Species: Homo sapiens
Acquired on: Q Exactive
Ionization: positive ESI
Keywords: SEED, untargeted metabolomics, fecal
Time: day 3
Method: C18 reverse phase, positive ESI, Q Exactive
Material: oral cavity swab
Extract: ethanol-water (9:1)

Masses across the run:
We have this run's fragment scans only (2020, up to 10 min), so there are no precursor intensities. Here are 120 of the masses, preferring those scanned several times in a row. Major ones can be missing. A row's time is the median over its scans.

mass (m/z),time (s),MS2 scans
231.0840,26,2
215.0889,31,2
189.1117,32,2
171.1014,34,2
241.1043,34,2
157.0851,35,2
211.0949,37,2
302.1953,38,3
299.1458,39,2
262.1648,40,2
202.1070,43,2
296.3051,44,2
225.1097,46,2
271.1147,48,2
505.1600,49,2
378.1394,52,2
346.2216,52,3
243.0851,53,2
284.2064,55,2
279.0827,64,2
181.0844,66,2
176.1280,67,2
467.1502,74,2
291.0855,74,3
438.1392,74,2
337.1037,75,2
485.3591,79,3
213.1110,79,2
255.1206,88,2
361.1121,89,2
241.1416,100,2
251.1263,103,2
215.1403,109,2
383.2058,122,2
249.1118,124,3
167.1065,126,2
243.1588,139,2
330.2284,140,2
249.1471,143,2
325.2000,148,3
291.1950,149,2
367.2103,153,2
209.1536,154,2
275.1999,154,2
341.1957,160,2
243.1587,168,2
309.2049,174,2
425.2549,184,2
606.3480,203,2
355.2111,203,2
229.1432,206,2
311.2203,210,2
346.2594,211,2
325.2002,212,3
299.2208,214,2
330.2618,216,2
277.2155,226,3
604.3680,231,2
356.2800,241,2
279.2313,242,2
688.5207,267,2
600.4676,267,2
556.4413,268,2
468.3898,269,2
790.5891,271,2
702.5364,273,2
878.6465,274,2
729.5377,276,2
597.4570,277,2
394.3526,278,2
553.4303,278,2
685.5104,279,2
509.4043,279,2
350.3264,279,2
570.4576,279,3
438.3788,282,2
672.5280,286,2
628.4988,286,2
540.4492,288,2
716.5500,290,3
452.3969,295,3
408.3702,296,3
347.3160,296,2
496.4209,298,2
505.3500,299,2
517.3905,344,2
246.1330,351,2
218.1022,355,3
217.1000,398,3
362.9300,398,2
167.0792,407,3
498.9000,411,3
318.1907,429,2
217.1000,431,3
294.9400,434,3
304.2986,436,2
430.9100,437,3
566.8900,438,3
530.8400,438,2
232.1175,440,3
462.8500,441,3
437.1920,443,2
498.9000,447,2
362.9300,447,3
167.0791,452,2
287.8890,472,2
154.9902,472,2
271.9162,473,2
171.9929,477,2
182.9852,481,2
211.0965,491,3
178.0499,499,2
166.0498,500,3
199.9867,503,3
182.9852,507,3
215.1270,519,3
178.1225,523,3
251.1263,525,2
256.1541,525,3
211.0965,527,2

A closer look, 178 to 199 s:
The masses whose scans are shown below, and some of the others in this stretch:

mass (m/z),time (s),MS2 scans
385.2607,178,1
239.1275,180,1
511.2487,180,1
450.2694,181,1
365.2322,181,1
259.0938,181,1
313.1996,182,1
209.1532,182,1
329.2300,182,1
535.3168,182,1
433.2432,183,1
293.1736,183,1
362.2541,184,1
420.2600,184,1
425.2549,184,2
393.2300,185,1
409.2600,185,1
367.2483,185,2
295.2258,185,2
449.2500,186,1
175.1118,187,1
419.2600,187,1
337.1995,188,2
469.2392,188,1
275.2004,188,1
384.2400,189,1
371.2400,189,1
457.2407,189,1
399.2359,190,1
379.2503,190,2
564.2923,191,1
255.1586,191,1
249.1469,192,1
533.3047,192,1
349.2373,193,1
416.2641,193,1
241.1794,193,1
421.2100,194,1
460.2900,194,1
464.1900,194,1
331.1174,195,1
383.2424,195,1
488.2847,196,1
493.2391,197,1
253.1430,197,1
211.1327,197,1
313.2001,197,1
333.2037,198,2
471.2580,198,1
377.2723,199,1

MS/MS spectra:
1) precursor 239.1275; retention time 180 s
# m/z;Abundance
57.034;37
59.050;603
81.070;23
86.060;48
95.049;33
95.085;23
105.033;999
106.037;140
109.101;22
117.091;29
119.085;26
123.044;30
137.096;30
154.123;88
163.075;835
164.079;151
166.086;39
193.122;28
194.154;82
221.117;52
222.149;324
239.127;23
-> C13H19O4+; most likely C13H18O4 as [M+H]+. No structure assigned. Class: Benzene and substituted derivatives.
Candidates for C13H18O4 [M+H]+, with the chance of each:
  0.10 1-(2-hydroxypropoxy)propan-2-yl benzoate, CC(O)COCC(C)OC(=O)c1ccccc1
  0.90 something else
Annotated peaks:
  59.050 = C3H7O+
  105.033 = C7H5O+
  163.075 = C10H11O2+
  221.117 = C13H17O3+
  239.127 = precursor

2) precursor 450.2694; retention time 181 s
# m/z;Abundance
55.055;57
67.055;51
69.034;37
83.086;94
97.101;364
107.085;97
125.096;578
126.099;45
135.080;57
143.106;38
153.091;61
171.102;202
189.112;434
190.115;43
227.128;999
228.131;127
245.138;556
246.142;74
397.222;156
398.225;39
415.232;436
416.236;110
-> Ion formula probably C21H40NO9+.
Annotated peaks:
  55.055 = C4H7+
  67.055 = C5H7+
  83.086 = C6H11+
  97.101 = C7H13+
  107.085 = C8H11+
  153.091 = C9H13O2+
  171.102 = C9H15O3+
  189.112 = C9H17O4+
  227.128 = C12H19O4+
  245.138 = C12H21O5+
  397.222 = C21H33O7+
  415.232 = C21H35O8+

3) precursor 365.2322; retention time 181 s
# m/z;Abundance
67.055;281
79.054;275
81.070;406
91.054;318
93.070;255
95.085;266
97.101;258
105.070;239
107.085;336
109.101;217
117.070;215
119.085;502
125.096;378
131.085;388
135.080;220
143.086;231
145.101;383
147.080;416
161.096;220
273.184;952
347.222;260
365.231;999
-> The ion is C21H33O5+.
Annotated peaks:
  67.055 = C5H7+
  79.054 = C6H7+
  81.070 = C6H9+
  91.054 = C7H7+
  93.070 = C7H9+
  95.085 = C7H11+
  97.101 = C7H13+
  105.070 = C8H9+
  107.085 = C8H11+
  109.101 = C8H13+
  117.070 = C9H9+
  119.085 = C9H11+
  131.085 = C10H11+
  143.086 = C11H11+
  145.101 = C11H13+
  147.080 = C10H11O+
  161.096 = C11H13O+
  273.184 = C18H25O2+
  347.222 = C21H31O4+
  365.231 = precursor

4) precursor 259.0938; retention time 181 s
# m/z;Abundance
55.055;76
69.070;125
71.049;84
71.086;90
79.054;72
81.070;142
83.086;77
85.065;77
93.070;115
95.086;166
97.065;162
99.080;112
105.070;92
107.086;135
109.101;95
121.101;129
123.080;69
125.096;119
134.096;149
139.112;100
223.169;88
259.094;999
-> C13H16NaO4+; most likely C13H16O4 as [M+Na]+. No structure assigned.
Annotated peaks:
  55.055 = C4H7+
  69.070 = C5H9+
  71.049 = C4H7O+
  71.086 = C5H11+
  79.054 = C6H7+
  81.070 = C6H9+
  83.086 = C6H11+
  85.065 = C5H9O+
  93.070 = C7H9+
  95.086 = C7H11+
  97.065 = C6H9O+
  99.080 = C6H11O+
  105.070 = C8H9+
  107.086 = C8H11+
  109.101 = C8H13+
  139.112 = C9H15O+
  259.094 = precursor

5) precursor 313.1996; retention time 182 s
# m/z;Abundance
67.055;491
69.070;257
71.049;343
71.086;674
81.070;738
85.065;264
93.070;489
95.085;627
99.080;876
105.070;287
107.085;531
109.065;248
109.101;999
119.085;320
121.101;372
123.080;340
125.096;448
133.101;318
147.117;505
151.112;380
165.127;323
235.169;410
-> The ion is C17H29O5+. This ion alone may not settle the call.
Annotated peaks:
  67.055 = C5H7+
  69.070 = C5H9+
  71.049 = C4H7O+
  71.086 = C5H11+
  81.070 = C6H9+
  85.065 = C5H9O+
  93.070 = C7H9+
  95.085 = C7H11+
  99.080 = C6H11O+
  105.070 = C8H9+
  107.085 = C8H11+
  109.065 = C7H9O+
  109.101 = C8H13+
  119.085 = C9H11+
  133.101 = C10H13+
  147.117 = C11H15+
  151.112 = C10H15O+
  165.127 = C11H17O+
  235.169 = C15H23O2+

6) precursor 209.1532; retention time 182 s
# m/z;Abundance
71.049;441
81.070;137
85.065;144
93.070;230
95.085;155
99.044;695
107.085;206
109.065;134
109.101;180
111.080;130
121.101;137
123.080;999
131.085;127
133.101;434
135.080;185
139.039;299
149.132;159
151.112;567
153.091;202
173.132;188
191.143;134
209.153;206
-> The ion is C13H21O2+.
Annotated peaks:
  71.049 = C4H7O+
  81.070 = C6H9+
  85.065 = C5H9O+
  93.070 = C7H9+
  95.085 = C7H11+
  99.044 = C5H7O2+
  107.085 = C8H11+
  109.065 = C7H9O+
  109.101 = C8H13+
  111.080 = C7H11O+
  131.085 = C10H11+
  133.101 = C10H13+
  149.132 = C11H17+
  151.112 = C10H15O+
  153.091 = C9H13O2+
  173.132 = C13H17+
  191.143 = C13H19O+
  209.153 = precursor

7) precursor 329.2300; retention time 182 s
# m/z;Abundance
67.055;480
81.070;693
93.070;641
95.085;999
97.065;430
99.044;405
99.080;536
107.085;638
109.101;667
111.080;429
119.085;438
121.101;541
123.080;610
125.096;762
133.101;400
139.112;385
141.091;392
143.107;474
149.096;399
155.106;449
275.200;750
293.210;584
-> Ion formula probably C18H33O5+.
Annotated peaks:
  67.055 = C5H7+
  81.070 = C6H9+
  93.070 = C7H9+
  95.085 = C7H11+
  97.065 = C6H9O+
  99.044 = C5H7O2+
  99.080 = C6H11O+
  107.085 = C8H11+
  109.101 = C8H13+
  111.080 = C7H11O+
  119.085 = C9H11+
  133.101 = C10H13+
  139.112 = C9H15O+
  141.091 = C8H13O2+
  143.107 = C8H15O2+
  149.096 = C10H13O+
  155.106 = C9H15O2+
  275.200 = C18H27O2+
  293.210 = C18H29O3+

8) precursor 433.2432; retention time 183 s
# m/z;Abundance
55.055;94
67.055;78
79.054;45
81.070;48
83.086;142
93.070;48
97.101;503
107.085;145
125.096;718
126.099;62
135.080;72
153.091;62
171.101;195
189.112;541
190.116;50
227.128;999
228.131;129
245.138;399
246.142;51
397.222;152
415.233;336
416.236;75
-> Ion formula probably C21H37O9+.
Annotated peaks:
  55.055 = C4H7+
  67.055 = C5H7+
  79.054 = C6H7+
  81.070 = C6H9+
  83.086 = C6H11+
  93.070 = C7H9+
  97.101 = C7H13+
  107.085 = C8H11+
  153.091 = C9H13O2+
  171.101 = C9H15O3+
  189.112 = C9H17O4+
  227.128 = C12H19O4+
  245.138 = C12H21O5+
  397.222 = C21H33O7+
  415.233 = C21H35O8+

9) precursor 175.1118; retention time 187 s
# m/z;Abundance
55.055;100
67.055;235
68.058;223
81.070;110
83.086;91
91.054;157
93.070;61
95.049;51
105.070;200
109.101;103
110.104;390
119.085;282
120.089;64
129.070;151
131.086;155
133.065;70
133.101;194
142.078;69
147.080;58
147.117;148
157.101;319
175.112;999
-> The ion is C12H15O+.
Annotated peaks:
  55.055 = C4H7+
  67.055 = C5H7+
  81.070 = C6H9+
  83.086 = C6H11+
  91.054 = C7H7+
  93.070 = C7H9+
  95.049 = C6H7O+
  105.070 = C8H9+
  109.101 = C8H13+
  119.085 = C9H11+
  129.070 = C10H9+
  131.086 = C10H11+
  133.065 = C9H9O+
  133.101 = C10H13+
  142.078 = C11H10+•
  147.080 = C10H11O+
  147.117 = C11H15+
  157.101 = C12H13+
  175.112 = precursor

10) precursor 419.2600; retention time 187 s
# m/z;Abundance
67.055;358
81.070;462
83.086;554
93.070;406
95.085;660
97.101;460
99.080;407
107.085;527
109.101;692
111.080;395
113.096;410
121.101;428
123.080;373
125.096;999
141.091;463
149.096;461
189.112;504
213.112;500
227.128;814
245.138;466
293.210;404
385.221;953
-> Low-mass fragments fit 109.101 C8H13+, 107.085 C8H11+, 97.101 C7H13+, 95.085 C7H11+, 93.070 C7H9+, 83.086 C6H11+, 81.070 C6H9+, 67.055 C5H7+.

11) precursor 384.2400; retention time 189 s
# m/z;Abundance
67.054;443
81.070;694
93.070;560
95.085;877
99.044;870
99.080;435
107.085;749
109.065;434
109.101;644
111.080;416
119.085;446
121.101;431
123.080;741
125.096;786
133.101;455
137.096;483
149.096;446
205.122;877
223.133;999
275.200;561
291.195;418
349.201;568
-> C20H34NO6+; most likely C20H30O6 as [M+NH4]+. No structure assigned.
Annotated peaks:
  67.054 = C5H7+
  81.070 = C6H9+
  93.070 = C7H9+
  95.085 = C7H11+
  99.044 = C5H7O2+
  99.080 = C6H11O+
  107.085 = C8H11+
  109.065 = C7H9O+
  109.101 = C8H13+
  111.080 = C7H11O+
  119.085 = C9H11+
  133.101 = C10H13+
  137.096 = C9H13O+
  149.096 = C10H13O+
  205.122 = C13H17O2+
  223.133 = C13H19O3+
  275.200 = C18H27O2+
  291.195 = C18H27O3+
  349.201 = C20H29O5+

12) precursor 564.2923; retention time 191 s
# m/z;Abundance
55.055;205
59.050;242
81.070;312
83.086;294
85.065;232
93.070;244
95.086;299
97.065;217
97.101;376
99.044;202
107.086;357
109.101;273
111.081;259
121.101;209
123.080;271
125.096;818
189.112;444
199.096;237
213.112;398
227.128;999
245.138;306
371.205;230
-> Low-mass fragments fit 109.101 C8H13+, 107.086 C8H11+, 97.101 C7H13+, 95.086 C7H11+, 93.070 C7H9+, 83.086 C6H11+, 81.070 C6H9+, 59.050 C3H7O+, 55.055 C4H7+. Formula candidates: C26H47NO10P+ 0.25.

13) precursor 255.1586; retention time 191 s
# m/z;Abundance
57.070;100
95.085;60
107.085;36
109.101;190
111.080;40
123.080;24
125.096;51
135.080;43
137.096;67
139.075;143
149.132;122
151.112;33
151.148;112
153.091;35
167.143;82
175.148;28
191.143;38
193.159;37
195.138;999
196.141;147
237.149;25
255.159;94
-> The ion is C14H23O4+.
Annotated peaks:
  57.070 = C4H9+
  95.085 = C7H11+
  109.101 = C8H13+
  111.080 = C7H11O+
  137.096 = C9H13O+
  139.075 = C8H11O2+
  149.132 = C11H17+
  151.148 = C11H19+
  167.143 = C11H19O+
  195.138 = C12H19O2+
  255.159 = precursor

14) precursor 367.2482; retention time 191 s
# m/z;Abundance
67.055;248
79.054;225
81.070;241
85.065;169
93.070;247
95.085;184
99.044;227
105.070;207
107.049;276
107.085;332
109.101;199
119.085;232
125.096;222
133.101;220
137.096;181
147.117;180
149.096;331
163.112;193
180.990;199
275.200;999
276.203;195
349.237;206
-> The ion is C21H35O5+.
Annotated peaks:
  67.055 = C5H7+
  79.054 = C6H7+
  81.070 = C6H9+
  85.065 = C5H9O+
  93.070 = C7H9+
  95.085 = C7H11+
  99.044 = C5H7O2+
  105.070 = C8H9+
  107.049 = C7H7O+
  107.085 = C8H11+
  109.101 = C8H13+
  119.085 = C9H11+
  133.101 = C10H13+
  137.096 = C9H13O+
  147.117 = C11H15+
  149.096 = C10H13O+
  163.112 = C11H15O+
  275.200 = C18H27O2+
  349.237 = C21H33O4+

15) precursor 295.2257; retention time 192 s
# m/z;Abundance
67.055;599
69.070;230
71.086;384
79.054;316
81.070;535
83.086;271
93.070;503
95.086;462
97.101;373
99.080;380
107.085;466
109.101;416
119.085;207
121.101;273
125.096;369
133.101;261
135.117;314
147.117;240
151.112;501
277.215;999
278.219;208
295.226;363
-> The ion is C18H31O3+.
Annotated peaks:
  67.055 = C5H7+
  69.070 = C5H9+
  71.086 = C5H11+
  79.054 = C6H7+
  81.070 = C6H9+
  83.086 = C6H11+
  93.070 = C7H9+
  95.086 = C7H11+
  97.101 = C7H13+
  99.080 = C6H11O+
  107.085 = C8H11+
  109.101 = C8H13+
  119.085 = C9H11+
  133.101 = C10H13+
  135.117 = C10H15+
  147.117 = C11H15+
  151.112 = C10H15O+
  277.215 = C18H29O2+
  295.226 = precursor

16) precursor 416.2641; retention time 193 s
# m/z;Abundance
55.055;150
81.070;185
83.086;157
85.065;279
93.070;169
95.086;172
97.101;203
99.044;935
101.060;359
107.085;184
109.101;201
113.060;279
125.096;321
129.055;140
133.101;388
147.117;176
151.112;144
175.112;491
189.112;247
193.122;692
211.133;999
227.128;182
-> C21H38NO7+; most likely C21H34O7 as [M+NH4]+. No structure assigned.
Annotated peaks:
  55.055 = C4H7+
  81.070 = C6H9+
  83.086 = C6H11+
  85.065 = C5H9O+
  93.070 = C7H9+
  95.086 = C7H11+
  97.101 = C7H13+
  99.044 = C5H7O2+
  101.060 = C5H9O2+
  107.085 = C8H11+
  109.101 = C8H13+
  113.060 = C6H9O2+
  129.055 = C6H9O3+
  133.101 = C10H13+
  147.117 = C11H15+
  151.112 = C10H15O+
  175.112 = C12H15O+
  189.112 = C9H17O4+
  193.122 = C12H17O2+
  211.133 = C12H19O3+
  227.128 = C12H19O4+

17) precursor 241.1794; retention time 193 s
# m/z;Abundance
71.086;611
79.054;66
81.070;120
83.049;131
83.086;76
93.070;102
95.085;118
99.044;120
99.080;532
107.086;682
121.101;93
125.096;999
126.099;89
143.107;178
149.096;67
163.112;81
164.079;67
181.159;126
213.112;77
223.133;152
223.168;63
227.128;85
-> C14H25O3+; most likely C14H24O3 as [M+H]+. No structure assigned.
Annotated peaks:
  71.086 = C5H11+
  79.054 = C6H7+
  81.070 = C6H9+
  83.049 = C5H7O+
  83.086 = C6H11+
  93.070 = C7H9+
  95.085 = C7H11+
  99.044 = C5H7O2+
  99.080 = C6H11O+
  107.086 = C8H11+
  143.107 = C8H15O2+
  163.112 = C11H15O+
  181.159 = C12H21O+
  223.168 = C14H23O2+

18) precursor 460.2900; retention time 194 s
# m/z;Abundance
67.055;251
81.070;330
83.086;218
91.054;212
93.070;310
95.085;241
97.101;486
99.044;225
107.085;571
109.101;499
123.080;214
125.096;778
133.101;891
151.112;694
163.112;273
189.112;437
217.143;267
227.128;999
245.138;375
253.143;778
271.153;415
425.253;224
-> C23H42NO8+; most likely C23H38O8 as [M+NH4]+. No structure assigned.
Annotated peaks:
  67.055 = C5H7+
  81.070 = C6H9+
  83.086 = C6H11+
  91.054 = C7H7+
  93.070 = C7H9+
  95.085 = C7H11+
  97.101 = C7H13+
  99.044 = C5H7O2+
  107.085 = C8H11+
  109.101 = C8H13+
  133.101 = C10H13+
  151.112 = C10H15O+
  163.112 = C11H15O+
  189.112 = C9H17O4+
  217.143 = C11H21O4+
  227.128 = C12H19O4+
  245.138 = C12H21O5+
  253.143 = C14H21O4+
  271.153 = C14H23O5+
  425.253 = C23H37O7+

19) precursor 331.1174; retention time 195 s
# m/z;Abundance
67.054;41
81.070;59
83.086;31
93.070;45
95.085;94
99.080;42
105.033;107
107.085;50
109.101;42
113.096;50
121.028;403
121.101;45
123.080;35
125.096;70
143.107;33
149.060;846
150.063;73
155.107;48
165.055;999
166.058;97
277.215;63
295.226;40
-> C18H19O6+; most likely C18H18O6 as [M+H]+. No structure assigned. Class: Benzene and substituted derivatives.
Candidates for C18H18O6 [M+H]+, with the chance of each:
  0.15 O=C(OCCOCCOC(=O)c1ccc(O)cc1)c1ccccc1 (in silico)
  0.03 O=C(OCCOCCOC(=O)c1ccccc1O)c1ccccc1 (in silico)
  0.82 something else
Annotated peaks:
  67.054 = C5H7+
  81.070 = C6H9+
  93.070 = C7H9+
  95.085 = C7H11+
  99.080 = C6H11O+
  105.033 = C7H5O+
  107.085 = C8H11+
  109.101 = C8H13+
  113.096 = C7H13O+
  121.028 = C7H5O2+
  149.060 = C9H9O2+
  165.055 = C9H9O3+

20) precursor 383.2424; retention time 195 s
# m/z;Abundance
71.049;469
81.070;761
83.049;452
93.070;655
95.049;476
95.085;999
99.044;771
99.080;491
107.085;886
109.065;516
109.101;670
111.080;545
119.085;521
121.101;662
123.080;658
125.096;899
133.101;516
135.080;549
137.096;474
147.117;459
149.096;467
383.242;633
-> Ion formula probably C21H35O6+.
Annotated peaks:
  71.049 = C4H7O+
  81.070 = C6H9+
  83.049 = C5H7O+
  93.070 = C7H9+
  95.049 = C6H7O+
  95.085 = C7H11+
  99.044 = C5H7O2+
  99.080 = C6H11O+
  107.085 = C8H11+
  109.065 = C7H9O+
  109.101 = C8H13+
  111.080 = C7H11O+
  119.085 = C9H11+
  133.101 = C10H13+
  137.096 = C9H13O+
  147.117 = C11H15+
  149.096 = C10H13O+
  383.242 = precursor

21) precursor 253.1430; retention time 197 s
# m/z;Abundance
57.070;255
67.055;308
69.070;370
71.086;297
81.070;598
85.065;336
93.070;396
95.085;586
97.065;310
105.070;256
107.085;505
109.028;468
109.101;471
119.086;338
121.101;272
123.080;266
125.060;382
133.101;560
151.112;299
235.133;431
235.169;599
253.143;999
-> The ion is C14H21O4+.
Annotated peaks:
  57.070 = C4H9+
  67.055 = C5H7+
  69.070 = C5H9+
  71.086 = C5H11+
  81.070 = C6H9+
  85.065 = C5H9O+
  93.070 = C7H9+
  95.085 = C7H11+
  97.065 = C6H9O+
  105.070 = C8H9+
  107.085 = C8H11+
  109.028 = C6H5O2+
  109.101 = C8H13+
  119.086 = C9H11+
  125.060 = C7H9O2+
  133.101 = C10H13+
  151.112 = C10H15O+
  235.133 = C14H19O3+
  253.143 = precursor

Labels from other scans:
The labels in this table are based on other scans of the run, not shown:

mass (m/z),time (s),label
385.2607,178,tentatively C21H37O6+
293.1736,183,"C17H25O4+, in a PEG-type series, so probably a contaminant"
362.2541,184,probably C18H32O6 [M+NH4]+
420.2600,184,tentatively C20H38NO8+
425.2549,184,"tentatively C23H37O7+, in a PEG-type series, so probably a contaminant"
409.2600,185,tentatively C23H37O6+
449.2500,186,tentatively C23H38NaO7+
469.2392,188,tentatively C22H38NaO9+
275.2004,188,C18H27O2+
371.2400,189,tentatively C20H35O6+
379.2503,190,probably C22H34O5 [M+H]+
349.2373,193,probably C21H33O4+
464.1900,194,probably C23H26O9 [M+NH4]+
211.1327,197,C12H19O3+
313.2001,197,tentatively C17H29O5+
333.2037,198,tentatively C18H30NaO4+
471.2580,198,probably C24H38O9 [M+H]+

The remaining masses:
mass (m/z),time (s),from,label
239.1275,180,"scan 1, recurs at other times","probably C13H18O4 [M+H]+ (perhaps background, or a peak's tail)"
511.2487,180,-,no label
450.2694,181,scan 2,tentatively C21H40NO9+
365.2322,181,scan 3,C21H33O5+
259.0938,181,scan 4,probably C13H16O4 [M+Na]+
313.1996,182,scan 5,probably C17H29O5+
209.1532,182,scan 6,C13H21O2+
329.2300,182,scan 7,tentatively C18H33O5+
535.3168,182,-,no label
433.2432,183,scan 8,tentatively C21H37O9+
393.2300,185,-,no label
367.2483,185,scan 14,C21H35O5+
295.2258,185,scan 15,C18H31O3+
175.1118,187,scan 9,C12H15O+
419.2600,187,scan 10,no label
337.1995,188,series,"probably a PEG-type polymer or detergent, in a series 44.026 Da apart in neutral mass"
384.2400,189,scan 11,probably C20H30O6 [M+NH4]+
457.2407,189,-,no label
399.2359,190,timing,probably [M+H]+ of the molecule that gives 416.2641 (C21H34O7)
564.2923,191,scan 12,no label
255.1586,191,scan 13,C14H23O4+
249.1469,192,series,"probably a PEG-type polymer or detergent, in a series 44.026 Da apart in neutral mass"
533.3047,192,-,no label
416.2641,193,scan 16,probably C21H34O7 [M+NH4]+
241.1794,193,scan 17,probably C14H24O3 [M+H]+
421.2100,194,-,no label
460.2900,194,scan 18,probably C23H38O8 [M+NH4]+
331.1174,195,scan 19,probably C18H18O6 [M+H]+
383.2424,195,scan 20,tentatively C21H35O6+
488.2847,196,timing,probably [M+NH4]+ of the molecule that gives 471.2580 (C24H38O9)
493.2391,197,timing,probably [M+Na]+ of the molecule that gives 471.2580 (C24H38O9)
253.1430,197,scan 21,C14H21O4+
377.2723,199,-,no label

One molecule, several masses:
- At 193 s, 2 masses probably come from one molecule, C21H34O7: 416.2641 [M+NH4]+ and 399.2359 [M+H]+.
- At 198 s, 3 masses probably come from one molecule, C24H38O9: 471.2580 [M+H]+, 493.2391 [M+Na]+ and 488.2847 [M+NH4]+.